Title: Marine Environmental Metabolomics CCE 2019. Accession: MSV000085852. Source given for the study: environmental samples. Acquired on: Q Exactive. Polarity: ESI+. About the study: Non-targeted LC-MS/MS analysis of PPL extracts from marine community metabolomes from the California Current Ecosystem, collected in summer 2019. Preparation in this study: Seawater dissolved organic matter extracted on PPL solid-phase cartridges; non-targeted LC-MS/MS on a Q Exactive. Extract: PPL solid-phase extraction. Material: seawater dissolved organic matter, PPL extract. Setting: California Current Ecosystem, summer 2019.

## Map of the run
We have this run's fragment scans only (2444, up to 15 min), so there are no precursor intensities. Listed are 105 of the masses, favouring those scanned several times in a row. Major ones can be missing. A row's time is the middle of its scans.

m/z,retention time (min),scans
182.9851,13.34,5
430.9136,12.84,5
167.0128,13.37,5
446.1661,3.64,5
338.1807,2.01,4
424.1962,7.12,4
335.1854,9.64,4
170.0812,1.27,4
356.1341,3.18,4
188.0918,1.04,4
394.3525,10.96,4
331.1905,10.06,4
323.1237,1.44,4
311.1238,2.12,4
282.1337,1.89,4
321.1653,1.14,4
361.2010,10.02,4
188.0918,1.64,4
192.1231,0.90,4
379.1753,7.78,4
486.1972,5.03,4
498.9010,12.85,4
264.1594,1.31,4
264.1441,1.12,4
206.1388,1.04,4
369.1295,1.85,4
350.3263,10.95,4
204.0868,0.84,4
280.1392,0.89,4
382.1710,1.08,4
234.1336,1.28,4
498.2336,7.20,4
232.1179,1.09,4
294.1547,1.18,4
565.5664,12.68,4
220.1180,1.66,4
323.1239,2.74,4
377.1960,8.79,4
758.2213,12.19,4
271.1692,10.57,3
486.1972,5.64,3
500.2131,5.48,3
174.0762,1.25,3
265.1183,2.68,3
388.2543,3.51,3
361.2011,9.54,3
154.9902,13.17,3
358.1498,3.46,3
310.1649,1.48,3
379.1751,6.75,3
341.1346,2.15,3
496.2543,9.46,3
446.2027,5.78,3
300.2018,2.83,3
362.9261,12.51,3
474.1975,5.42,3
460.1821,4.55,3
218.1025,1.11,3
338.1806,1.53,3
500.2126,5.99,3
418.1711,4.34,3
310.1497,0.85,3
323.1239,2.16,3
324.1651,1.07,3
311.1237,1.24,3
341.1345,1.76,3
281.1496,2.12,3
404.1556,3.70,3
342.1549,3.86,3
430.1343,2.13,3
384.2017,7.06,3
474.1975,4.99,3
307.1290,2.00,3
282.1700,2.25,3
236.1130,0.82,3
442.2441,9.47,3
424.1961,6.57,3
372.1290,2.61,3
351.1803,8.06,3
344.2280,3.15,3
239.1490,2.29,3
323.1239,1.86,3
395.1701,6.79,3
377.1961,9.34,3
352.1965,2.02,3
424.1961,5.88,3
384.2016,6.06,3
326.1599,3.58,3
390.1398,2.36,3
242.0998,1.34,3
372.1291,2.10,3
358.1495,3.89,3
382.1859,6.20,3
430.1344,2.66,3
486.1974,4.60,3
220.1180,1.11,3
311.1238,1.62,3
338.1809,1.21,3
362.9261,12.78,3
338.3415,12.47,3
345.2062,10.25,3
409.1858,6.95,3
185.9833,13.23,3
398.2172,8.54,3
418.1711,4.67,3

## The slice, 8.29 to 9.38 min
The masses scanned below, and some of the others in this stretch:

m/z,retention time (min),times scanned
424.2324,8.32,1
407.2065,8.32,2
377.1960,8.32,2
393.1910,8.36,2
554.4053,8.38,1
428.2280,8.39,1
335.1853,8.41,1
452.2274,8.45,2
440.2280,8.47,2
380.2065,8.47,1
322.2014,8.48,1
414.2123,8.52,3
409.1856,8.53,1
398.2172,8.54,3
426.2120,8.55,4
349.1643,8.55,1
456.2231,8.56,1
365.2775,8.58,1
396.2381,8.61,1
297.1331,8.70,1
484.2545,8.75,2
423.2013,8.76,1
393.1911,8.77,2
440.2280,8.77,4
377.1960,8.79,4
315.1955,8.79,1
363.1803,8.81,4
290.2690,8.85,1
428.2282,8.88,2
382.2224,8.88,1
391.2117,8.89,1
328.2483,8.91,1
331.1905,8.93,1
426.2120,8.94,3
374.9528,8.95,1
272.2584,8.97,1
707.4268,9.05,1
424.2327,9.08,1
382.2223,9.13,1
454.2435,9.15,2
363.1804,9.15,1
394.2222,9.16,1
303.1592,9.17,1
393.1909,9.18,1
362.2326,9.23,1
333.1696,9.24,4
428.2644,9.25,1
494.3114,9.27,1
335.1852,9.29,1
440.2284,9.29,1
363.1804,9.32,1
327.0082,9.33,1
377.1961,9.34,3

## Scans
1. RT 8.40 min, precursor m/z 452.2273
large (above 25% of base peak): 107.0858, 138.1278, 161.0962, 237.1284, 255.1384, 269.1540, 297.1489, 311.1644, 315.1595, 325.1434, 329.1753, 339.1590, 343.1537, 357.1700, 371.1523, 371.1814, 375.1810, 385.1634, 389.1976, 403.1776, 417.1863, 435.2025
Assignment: Ion formula C23H34NO8+; adduct and structure open. (p = 0.99). Likely class: Prenol lipids.
Fragment ions:
  m/z 435.2025 C23H31O8+ loss of NH3
  m/z 403.1776 C22H27O7+
  m/z 389.1976 C22H29O6+ loss of CH5NO2
  m/z 375.1810 C21H27O6+ loss of C2H7NO2
  m/z 357.1700 C21H25O5+
  m/z 329.1753 C20H25O4+
  m/z 315.1595 C19H23O4+
  m/z 311.1644 C20H23O3+
  m/z 269.1540 C18H21O2+
  m/z 255.1384 C17H19O2+
  m/z 237.1284 C17H17O+
  m/z 161.0962 C11H13O+
  m/z 107.0858 C8H11+

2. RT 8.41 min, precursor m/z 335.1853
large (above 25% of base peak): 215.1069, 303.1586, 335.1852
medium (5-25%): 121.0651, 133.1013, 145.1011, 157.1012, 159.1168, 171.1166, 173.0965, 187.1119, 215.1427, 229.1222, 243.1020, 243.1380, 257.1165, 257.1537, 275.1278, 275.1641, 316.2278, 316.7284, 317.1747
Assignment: Ion formula C19H27O5+; adduct and structure open. (p = 1.00).
Fragment ions:
  m/z 335.1852 C19H27O5+ precursor
  m/z 275.1278 C16H19O4+ loss of C3H8O
  m/z 257.1537 C17H21O2+ loss of C2H6O3
  m/z 243.1380 C16H19O2+ loss of C3H8O3
  m/z 229.1222 C15H17O2+
  m/z 215.1069 C14H15O2+
  m/z 187.1119 C13H15O+
  m/z 173.0965 C12H13O+
  m/z 171.1166 C13H15+
  m/z 159.1168 C12H15+
  m/z 157.1012 C12H13+
  m/z 145.1011 C11H13+
  m/z 133.1013 C10H13+
  m/z 121.0651 C8H9O+

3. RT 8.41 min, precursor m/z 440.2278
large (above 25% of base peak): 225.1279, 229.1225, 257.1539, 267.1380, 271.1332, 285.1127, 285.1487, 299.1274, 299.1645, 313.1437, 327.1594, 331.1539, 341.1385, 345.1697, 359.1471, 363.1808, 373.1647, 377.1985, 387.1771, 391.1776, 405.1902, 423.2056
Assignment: C22H34NO8+; most likely C22H30O8 as [M+NH4]+. No structure assigned.

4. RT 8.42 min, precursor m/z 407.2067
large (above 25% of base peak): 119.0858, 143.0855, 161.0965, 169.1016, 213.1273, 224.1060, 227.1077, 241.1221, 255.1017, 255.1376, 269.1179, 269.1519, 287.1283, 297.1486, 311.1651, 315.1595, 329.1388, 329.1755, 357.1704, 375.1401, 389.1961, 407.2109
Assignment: C22H31O7+; most likely C22H30O7 as [M+H]+. No structure assigned. (p = 0.86).
Fragment ions:
  m/z 407.2109 C22H31O7+ precursor
  m/z 389.1961 C22H29O6+ loss of H2O
  m/z 357.1704 C21H25O5+
  m/z 329.1755 C20H25O4+ loss of C2H6O3
  m/z 329.1388 C19H21O5+
  m/z 315.1595 C19H23O4+ loss of C3H8O3
  m/z 311.1651 C20H23O3+
  m/z 297.1486 C19H21O3+
  m/z 287.1283 C17H19O4+
  m/z 227.1077 C15H15O2+
  m/z 224.1060 C12H16O4+•
  m/z 213.1273 C15H17O+
  m/z 169.1016 C13H13+
  m/z 161.0965 C11H13O+
  m/z 143.0855 C11H11+
  m/z 119.0858 C9H11+

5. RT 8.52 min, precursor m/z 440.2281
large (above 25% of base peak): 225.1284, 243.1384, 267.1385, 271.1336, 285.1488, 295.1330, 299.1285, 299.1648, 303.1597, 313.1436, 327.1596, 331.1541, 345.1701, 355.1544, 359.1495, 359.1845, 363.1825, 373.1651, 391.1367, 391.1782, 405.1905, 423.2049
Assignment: C22H34NO8+; most likely C22H30O8 as [M+NH4]+. No structure assigned. (p = 0.96).
Fragment ions:
  m/z 373.1651 C21H25O6+
  m/z 363.1825 C20H27O6+ loss of C2H7NO2
  m/z 359.1495 C20H23O6+
  m/z 355.1544 C21H23O5+
  m/z 345.1701 C20H25O5+
  m/z 331.1541 C19H23O5+
  m/z 327.1596 C20H23O4+
  m/z 313.1436 C19H21O4+
  m/z 303.1597 C18H23O4+
  m/z 299.1648 C19H23O3+
  m/z 295.1330 C19H19O3+
  m/z 243.1384 C16H19O2+
  m/z 225.1284 C16H17O+

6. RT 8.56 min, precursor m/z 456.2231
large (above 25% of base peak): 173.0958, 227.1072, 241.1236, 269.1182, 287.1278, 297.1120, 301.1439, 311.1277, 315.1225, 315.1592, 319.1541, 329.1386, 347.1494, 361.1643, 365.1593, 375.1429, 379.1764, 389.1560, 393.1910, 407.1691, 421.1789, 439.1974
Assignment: Ion formula C22H34NO9+; adduct and structure open. (p = 1.00).
Fragment ions:
  m/z 439.1974 C22H31O9+ loss of NH3
  m/z 393.1910 C21H29O7+ loss of CH5NO2
  m/z 379.1764 C20H27O7+ loss of C2H7NO2
  m/z 347.1494 C19H23O6+
  m/z 329.1386 C19H21O5+
  m/z 319.1541 C18H23O5+
  m/z 315.1592 C19H23O4+
  m/z 241.1236 C16H17O2+
  m/z 227.1072 C15H15O2+
  m/z 173.0958 C12H13O+

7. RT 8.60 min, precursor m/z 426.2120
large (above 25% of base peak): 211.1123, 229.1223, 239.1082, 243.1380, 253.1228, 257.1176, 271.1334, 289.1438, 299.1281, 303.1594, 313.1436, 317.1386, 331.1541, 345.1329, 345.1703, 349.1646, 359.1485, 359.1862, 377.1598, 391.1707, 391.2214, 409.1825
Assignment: C21H32NO8+; most likely C21H28O8 as [M+NH4]+. No structure assigned.

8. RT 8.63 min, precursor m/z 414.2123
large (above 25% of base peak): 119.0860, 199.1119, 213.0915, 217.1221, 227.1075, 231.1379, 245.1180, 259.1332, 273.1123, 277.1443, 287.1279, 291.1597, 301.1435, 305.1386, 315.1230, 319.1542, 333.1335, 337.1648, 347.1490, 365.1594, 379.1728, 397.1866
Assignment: C20H32NO8+; most likely C20H28O8 as [M+NH4]+. No structure assigned. (p = 0.97).
Fragment ions:
  m/z 397.1866 C20H29O8+ loss of NH3
  m/z 347.1490 C19H23O6+
  m/z 337.1648 C18H25O6+ loss of C2H7NO2
  m/z 333.1335 C18H21O6+
  m/z 319.1542 C18H23O5+
  m/z 315.1230 C18H19O5+
  m/z 305.1386 C17H21O5+
  m/z 301.1435 C18H21O4+
  m/z 291.1597 C17H23O4+
  m/z 287.1279 C17H19O4+
  m/z 277.1443 C16H21O4+
  m/z 231.1379 C15H19O2+
  m/z 227.1075 C15H15O2+
  m/z 217.1221 C14H17O2+
  m/z 213.0915 C14H13O2+
  m/z 199.1119 C14H15O+
  m/z 119.0860 C9H11+

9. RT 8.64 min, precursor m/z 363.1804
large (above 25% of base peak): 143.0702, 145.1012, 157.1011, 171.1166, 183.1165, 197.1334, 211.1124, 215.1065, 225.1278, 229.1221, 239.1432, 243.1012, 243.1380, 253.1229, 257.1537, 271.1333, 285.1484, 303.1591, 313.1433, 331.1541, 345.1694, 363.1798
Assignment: C20H27O6+; most likely C20H26O6 as [M+H]+. No structure assigned. (p = 0.90).
Fragment ions:
  m/z 363.1798 C20H27O6+ precursor
  m/z 331.1541 C19H23O5+ loss of CH4O
  m/z 271.1333 C17H19O3+ loss of C3H8O3
  m/z 257.1537 C17H21O2+
  m/z 253.1229 C17H17O2+
  m/z 243.1380 C16H19O2+
  m/z 239.1432 C17H19O+
  m/z 229.1221 C15H17O2+
  m/z 225.1278 C16H17O+
  m/z 215.1065 C14H15O2+
  m/z 211.1124 C15H15O+
  m/z 197.1334 C15H17+
  m/z 183.1165 C14H15+
  m/z 171.1166 C13H15+
  m/z 157.1011 C12H13+
  m/z 145.1012 C11H13+
  m/z 143.0702 C7H11O3+

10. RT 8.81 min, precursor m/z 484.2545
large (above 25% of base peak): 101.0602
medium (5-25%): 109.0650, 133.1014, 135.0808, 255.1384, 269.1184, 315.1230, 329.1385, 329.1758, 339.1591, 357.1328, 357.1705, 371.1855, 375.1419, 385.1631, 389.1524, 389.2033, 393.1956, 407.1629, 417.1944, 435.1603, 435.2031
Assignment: C24H38NO9+; most likely C24H34O9 as [M+NH4]+. No structure assigned. A better scan would help confirm this. (p = 0.88).
Fragment ions:
  m/z 435.2031 C23H31O8+
  m/z 371.1855 C22H27O5+
  m/z 357.1705 C21H25O5+
  m/z 255.1384 C17H19O2+
  m/z 135.0808 C9H11O+
  m/z 133.1014 C10H13+
  m/z 109.0650 C7H9O+
  m/z 101.0602 C5H9O2+

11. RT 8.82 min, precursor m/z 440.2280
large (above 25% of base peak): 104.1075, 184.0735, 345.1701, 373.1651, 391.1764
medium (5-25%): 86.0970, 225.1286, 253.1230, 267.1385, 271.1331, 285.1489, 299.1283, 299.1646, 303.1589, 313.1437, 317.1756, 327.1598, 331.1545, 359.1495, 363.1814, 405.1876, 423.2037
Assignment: Ranked ion formulas (unconfirmed): C22H34NO8+ 0.88. Assuming C22H34NO8+: peaks explained: 423.2037 C22H31O8+, 391.1764 C21H27O7+, 373.1651 C21H25O6+, 363.1814 C20H27O6+, 359.1495 C20H23O6+, 345.1701 C20H25O5+, 331.1545 C19H23O5+, 327.1598 C20H23O4+, 317.1756 C19H25O4+, 313.1437 C19H21O4+, 299.1646 C19H23O3+, 225.1286 C16H17O+. Neutral losses: NH3 to 423.2037.

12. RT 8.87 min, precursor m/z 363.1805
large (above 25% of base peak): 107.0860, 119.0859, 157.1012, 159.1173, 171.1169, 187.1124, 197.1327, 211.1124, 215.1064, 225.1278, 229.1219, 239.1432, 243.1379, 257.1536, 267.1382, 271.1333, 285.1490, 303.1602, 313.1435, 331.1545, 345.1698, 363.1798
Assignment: C20H27O6+; most likely C20H26O6 as [M+H]+. No structure assigned. (p = 0.87).
Fragment ions:
  m/z 363.1798 C20H27O6+ precursor
  m/z 345.1698 C20H25O5+ loss of H2O
  m/z 331.1545 C19H23O5+ loss of CH4O
  m/z 303.1602 C18H23O4+ loss of C2H4O2
  m/z 285.1490 C18H21O3+ loss of C2H6O3
  m/z 271.1333 C17H19O3+ loss of C3H8O3
  m/z 267.1382 C18H19O2+
  m/z 257.1536 C17H21O2+
  m/z 243.1379 C16H19O2+
  m/z 239.1432 C17H19O+
  m/z 225.1278 C16H17O+
  m/z 215.1064 C14H15O2+
  m/z 211.1124 C15H15O+
  m/z 197.1327 C15H17+
  m/z 187.1124 C13H15O+
  m/z 171.1169 C13H15+
  m/z 159.1173 C12H15+
  m/z 157.1012 C12H13+
  m/z 119.0859 C9H11+
  m/z 107.0860 C8H11+

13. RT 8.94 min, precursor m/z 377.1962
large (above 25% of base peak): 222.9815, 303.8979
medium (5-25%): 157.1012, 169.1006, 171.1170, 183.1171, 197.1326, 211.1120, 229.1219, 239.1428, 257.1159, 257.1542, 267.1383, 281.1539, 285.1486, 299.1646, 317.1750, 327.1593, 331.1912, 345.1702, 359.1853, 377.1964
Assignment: Ion formula C21H29O6+; adduct and structure open. May be an in-source fragment. Much of the strong signal is not assigned to this ion.

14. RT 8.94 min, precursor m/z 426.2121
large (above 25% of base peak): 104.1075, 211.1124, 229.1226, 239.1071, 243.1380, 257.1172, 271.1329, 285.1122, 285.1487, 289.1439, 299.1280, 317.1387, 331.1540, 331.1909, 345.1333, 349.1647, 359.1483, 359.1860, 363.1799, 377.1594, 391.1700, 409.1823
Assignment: Ion formula C21H32NO8+; adduct and structure open. (p = 0.99).
Fragment ions:
  m/z 349.1647 C19H25O6+ loss of C2H7NO2
  m/z 331.1909 C20H27O4+ loss of CH5NO4
  m/z 317.1387 C18H21O5+
  m/z 299.1280 C18H19O4+
  m/z 289.1439 C17H21O4+
  m/z 285.1487 C18H21O3+
  m/z 243.1380 C16H19O2+
  m/z 229.1226 C15H17O2+
  m/z 211.1124 C15H15O+

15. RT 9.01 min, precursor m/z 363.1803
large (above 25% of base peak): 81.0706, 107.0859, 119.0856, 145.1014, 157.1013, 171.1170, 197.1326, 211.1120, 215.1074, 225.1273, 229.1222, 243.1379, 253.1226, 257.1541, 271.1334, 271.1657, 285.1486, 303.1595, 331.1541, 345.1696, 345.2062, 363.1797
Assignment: C20H27O6+; most likely C20H26O6 as [M+H]+. No structure assigned. (p = 0.82).
Fragment ions:
  m/z 363.1797 C20H27O6+ precursor
  m/z 331.1541 C19H23O5+ loss of CH4O
  m/z 303.1595 C18H23O4+ loss of C2H4O2
  m/z 285.1486 C18H21O3+ loss of C2H6O3
  m/z 271.1334 C17H19O3+ loss of C3H8O3
  m/z 257.1541 C17H21O2+
  m/z 253.1226 C17H17O2+
  m/z 243.1379 C16H19O2+
  m/z 229.1222 C15H17O2+
  m/z 225.1273 C16H17O+
  m/z 215.1074 C14H15O2+
  m/z 211.1120 C15H15O+
  m/z 197.1326 C15H17+
  m/z 171.1170 C13H15+
  m/z 157.1013 C12H13+
  m/z 145.1014 C11H13+
  m/z 119.0856 C9H11+
  m/z 107.0859 C8H11+
  m/z 81.0706 C6H9+

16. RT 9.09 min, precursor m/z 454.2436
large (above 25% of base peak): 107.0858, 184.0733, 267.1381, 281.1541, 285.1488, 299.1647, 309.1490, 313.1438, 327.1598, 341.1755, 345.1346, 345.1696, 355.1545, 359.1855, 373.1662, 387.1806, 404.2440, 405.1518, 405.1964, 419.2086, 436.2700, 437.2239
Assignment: Neutral losses: H2O + NH3 to 419.2086. Low-mass fragments fit 107.0858 C8H11+.

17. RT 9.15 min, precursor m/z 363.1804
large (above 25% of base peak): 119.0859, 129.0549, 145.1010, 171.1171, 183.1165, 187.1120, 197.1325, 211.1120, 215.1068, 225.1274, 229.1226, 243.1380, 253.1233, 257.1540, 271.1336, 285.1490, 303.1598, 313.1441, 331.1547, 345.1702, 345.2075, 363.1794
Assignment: C20H27O6+; most likely C20H26O6 as [M+H]+. No structure assigned. (p = 0.87).
Fragment ions:
  m/z 363.1794 C20H27O6+ precursor
  m/z 345.1702 C20H25O5+ loss of H2O
  m/z 331.1547 C19H23O5+ loss of CH4O
  m/z 313.1441 C19H21O4+
  m/z 303.1598 C18H23O4+ loss of C2H4O2
  m/z 285.1490 C18H21O3+ loss of C2H6O3
  m/z 271.1336 C17H19O3+ loss of C3H8O3
  m/z 257.1540 C17H21O2+
  m/z 253.1233 C17H17O2+
  m/z 243.1380 C16H19O2+
  m/z 229.1226 C15H17O2+
  m/z 225.1274 C16H17O+
  m/z 215.1068 C14H15O2+
  m/z 211.1120 C15H15O+
  m/z 197.1325 C15H17+
  m/z 187.1120 C13H15O+
  m/z 183.1165 C14H15+
  m/z 171.1171 C13H15+
  m/z 145.1010 C11H13+
  m/z 129.0549 C6H9O3+
  m/z 119.0859 C9H11+

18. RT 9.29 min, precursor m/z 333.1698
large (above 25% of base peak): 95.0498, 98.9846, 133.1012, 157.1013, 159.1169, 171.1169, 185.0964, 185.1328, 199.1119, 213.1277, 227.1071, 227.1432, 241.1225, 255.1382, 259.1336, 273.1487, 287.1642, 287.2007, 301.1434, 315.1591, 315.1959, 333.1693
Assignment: Ion formula C19H25O5+; adduct and structure open. (p = 0.99).
Fragment ions:
  m/z 333.1693 C19H25O5+ precursor
  m/z 287.1642 C18H23O3+ loss of CH2O2
  m/z 273.1487 C17H21O3+ loss of C2H4O2
  m/z 259.1336 C16H19O3+ loss of C3H6O2
  m/z 255.1382 C17H19O2+ loss of C2H6O3
  m/z 241.1225 C16H17O2+ loss of C3H8O3
  m/z 227.1432 C16H19O+
  m/z 227.1071 C15H15O2+
  m/z 213.1277 C15H17O+
  m/z 199.1119 C14H15O+
  m/z 185.1328 C14H17+
  m/z 185.0964 C13H13O+
  m/z 171.1169 C13H15+
  m/z 159.1169 C12H15+
  m/z 157.1013 C12H13+
  m/z 133.1012 C10H13+
  m/z 95.0498 C6H7O+

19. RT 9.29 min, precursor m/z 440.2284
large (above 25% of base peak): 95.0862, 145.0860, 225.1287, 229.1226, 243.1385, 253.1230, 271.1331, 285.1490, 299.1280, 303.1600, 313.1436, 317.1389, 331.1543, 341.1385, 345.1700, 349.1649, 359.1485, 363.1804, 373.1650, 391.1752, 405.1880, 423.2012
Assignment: C22H34NO8+; most likely C22H30O8 as [M+NH4]+. No structure assigned. (p = 0.96).
Fragment ions:
  m/z 373.1650 C21H25O6+
  m/z 363.1804 C20H27O6+ loss of C2H7NO2
  m/z 349.1649 C19H25O6+ loss of C3H9NO2
  m/z 345.1700 C20H25O5+
  m/z 341.1385 C20H21O5+
  m/z 331.1543 C19H23O5+
  m/z 313.1436 C19H21O4+
  m/z 303.1600 C18H23O4+
  m/z 243.1385 C16H19O2+
  m/z 229.1226 C15H17O2+
  m/z 225.1287 C16H17O+
  m/z 145.0860 C7H13O3+
  m/z 95.0862 C7H11+

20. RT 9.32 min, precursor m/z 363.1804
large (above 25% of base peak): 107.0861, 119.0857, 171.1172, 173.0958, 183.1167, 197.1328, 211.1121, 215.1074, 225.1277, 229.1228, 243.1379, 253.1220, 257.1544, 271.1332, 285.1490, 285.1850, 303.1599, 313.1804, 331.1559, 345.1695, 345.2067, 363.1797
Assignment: C20H27O6+; most likely C20H26O6 as [M+H]+. No structure assigned. (p = 0.83).
Fragment ions:
  m/z 363.1797 C20H27O6+ precursor
  m/z 331.1559 C19H23O5+ loss of CH4O
  m/z 303.1599 C18H23O4+ loss of C2H4O2
  m/z 285.1850 C19H25O2+ loss of CH2O4
  m/z 285.1490 C18H21O3+ loss of C2H6O3
  m/z 271.1332 C17H19O3+ loss of C3H8O3
  m/z 257.1544 C17H21O2+
  m/z 243.1379 C16H19O2+
  m/z 229.1228 C15H17O2+
  m/z 225.1277 C16H17O+
  m/z 215.1074 C14H15O2+
  m/z 211.1121 C15H15O+
  m/z 197.1328 C15H17+
  m/z 183.1167 C14H15+
  m/z 173.0958 C12H13O+
  m/z 171.1172 C13H15+
  m/z 119.0857 C9H11+
  m/z 107.0861 C8H11+

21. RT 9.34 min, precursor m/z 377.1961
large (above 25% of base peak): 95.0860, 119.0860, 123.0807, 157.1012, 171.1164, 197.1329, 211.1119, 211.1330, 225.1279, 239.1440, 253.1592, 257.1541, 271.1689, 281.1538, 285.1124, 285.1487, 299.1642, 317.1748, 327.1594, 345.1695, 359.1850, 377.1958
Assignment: C21H29O6+; most likely C21H28O6 as [M+H]+. No structure assigned. (p = 0.88).
Fragment ions:
  m/z 377.1958 C21H29O6+ precursor
  m/z 327.1594 C20H23O4+
  m/z 285.1487 C18H21O3+ loss of C3H8O3
  m/z 281.1538 C19H21O2+
  m/z 257.1541 C17H21O2+
  m/z 253.1592 C18H21O+
  m/z 239.1440 C17H19O+
  m/z 225.1279 C16H17O+
  m/z 211.1330 C12H19O3+
  m/z 211.1119 C15H15O+
  m/z 197.1329 C15H17+
  m/z 157.1012 C12H13+
  m/z 123.0807 C8H11O+
  m/z 119.0860 C9H11+
  m/z 95.0860 C7H11+

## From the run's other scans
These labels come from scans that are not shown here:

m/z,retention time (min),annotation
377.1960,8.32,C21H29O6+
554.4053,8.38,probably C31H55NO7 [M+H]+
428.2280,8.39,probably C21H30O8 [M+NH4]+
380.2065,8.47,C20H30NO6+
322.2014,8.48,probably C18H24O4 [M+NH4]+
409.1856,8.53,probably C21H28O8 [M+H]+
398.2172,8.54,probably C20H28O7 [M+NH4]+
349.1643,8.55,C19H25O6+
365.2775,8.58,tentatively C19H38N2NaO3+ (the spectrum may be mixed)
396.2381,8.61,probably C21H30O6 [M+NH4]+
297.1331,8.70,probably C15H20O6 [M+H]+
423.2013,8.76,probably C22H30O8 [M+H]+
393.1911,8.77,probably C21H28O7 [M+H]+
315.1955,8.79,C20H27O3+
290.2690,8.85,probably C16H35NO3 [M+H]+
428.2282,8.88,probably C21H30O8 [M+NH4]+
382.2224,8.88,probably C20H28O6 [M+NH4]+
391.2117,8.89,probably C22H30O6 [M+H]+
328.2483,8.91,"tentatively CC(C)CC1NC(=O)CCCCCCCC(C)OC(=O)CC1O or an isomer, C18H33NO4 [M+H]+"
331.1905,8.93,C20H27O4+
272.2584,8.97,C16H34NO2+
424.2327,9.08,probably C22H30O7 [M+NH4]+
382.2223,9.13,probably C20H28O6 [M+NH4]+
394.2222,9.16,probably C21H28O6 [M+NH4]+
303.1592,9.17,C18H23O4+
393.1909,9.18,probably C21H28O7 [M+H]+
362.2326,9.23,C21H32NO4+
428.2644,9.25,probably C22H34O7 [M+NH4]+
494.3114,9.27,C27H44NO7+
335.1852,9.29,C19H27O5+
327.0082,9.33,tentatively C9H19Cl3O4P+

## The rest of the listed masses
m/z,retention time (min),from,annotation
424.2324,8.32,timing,probably [M+NH4]+ of the molecule that gives 407.2065 (C22H30O7)
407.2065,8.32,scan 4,probably C22H30O7 [M+H]+
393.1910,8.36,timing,probably [M+H-H2O]+ of the molecule that gives 428.2280 (C21H30O8)
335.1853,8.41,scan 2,C19H27O5+
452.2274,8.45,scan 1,C23H34NO8+
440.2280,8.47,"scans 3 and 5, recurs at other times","probably C22H30O8 [M+NH4]+ (perhaps background, or a peak's tail)"
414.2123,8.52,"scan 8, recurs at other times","probably C20H28O8 [M+NH4]+ (perhaps background, or a peak's tail)"
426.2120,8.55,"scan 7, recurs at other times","probably C21H28O8 [M+NH4]+ (perhaps background, or a peak's tail)"
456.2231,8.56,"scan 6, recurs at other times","C22H34NO9+ (perhaps background, or a peak's tail)"
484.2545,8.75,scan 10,probably C24H34O9 [M+NH4]+
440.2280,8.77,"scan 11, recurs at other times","no label (perhaps background, or a peak's tail)"
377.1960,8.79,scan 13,probably C21H29O6+ (the spectrum may be mixed)
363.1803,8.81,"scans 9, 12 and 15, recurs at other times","probably C20H26O6 [M+H]+ (perhaps background, or a peak's tail)"
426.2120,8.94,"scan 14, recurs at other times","C21H32NO8+ (perhaps background, or a peak's tail)"
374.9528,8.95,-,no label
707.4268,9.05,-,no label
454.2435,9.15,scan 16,no label
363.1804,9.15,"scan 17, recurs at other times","probably C20H26O6 [M+H]+ (perhaps background, or a peak's tail)"
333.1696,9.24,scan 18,C19H25O5+
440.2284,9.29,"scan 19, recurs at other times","probably C22H30O8 [M+NH4]+ (perhaps background, or a peak's tail)"
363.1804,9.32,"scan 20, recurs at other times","probably C20H26O6 [M+H]+ (perhaps background, or a peak's tail)"
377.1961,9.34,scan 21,probably C21H28O6 [M+H]+

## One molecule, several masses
- At 8.32 min, 2 masses probably come from one molecule, C22H30O7: 407.2065 [M+H]+ and 424.2324 [M+NH4]+.
- At 8.39 min, 2 masses probably come from one molecule, C21H30O8: 428.2280 [M+NH4]+ and 393.1910 [M+H-H2O]+.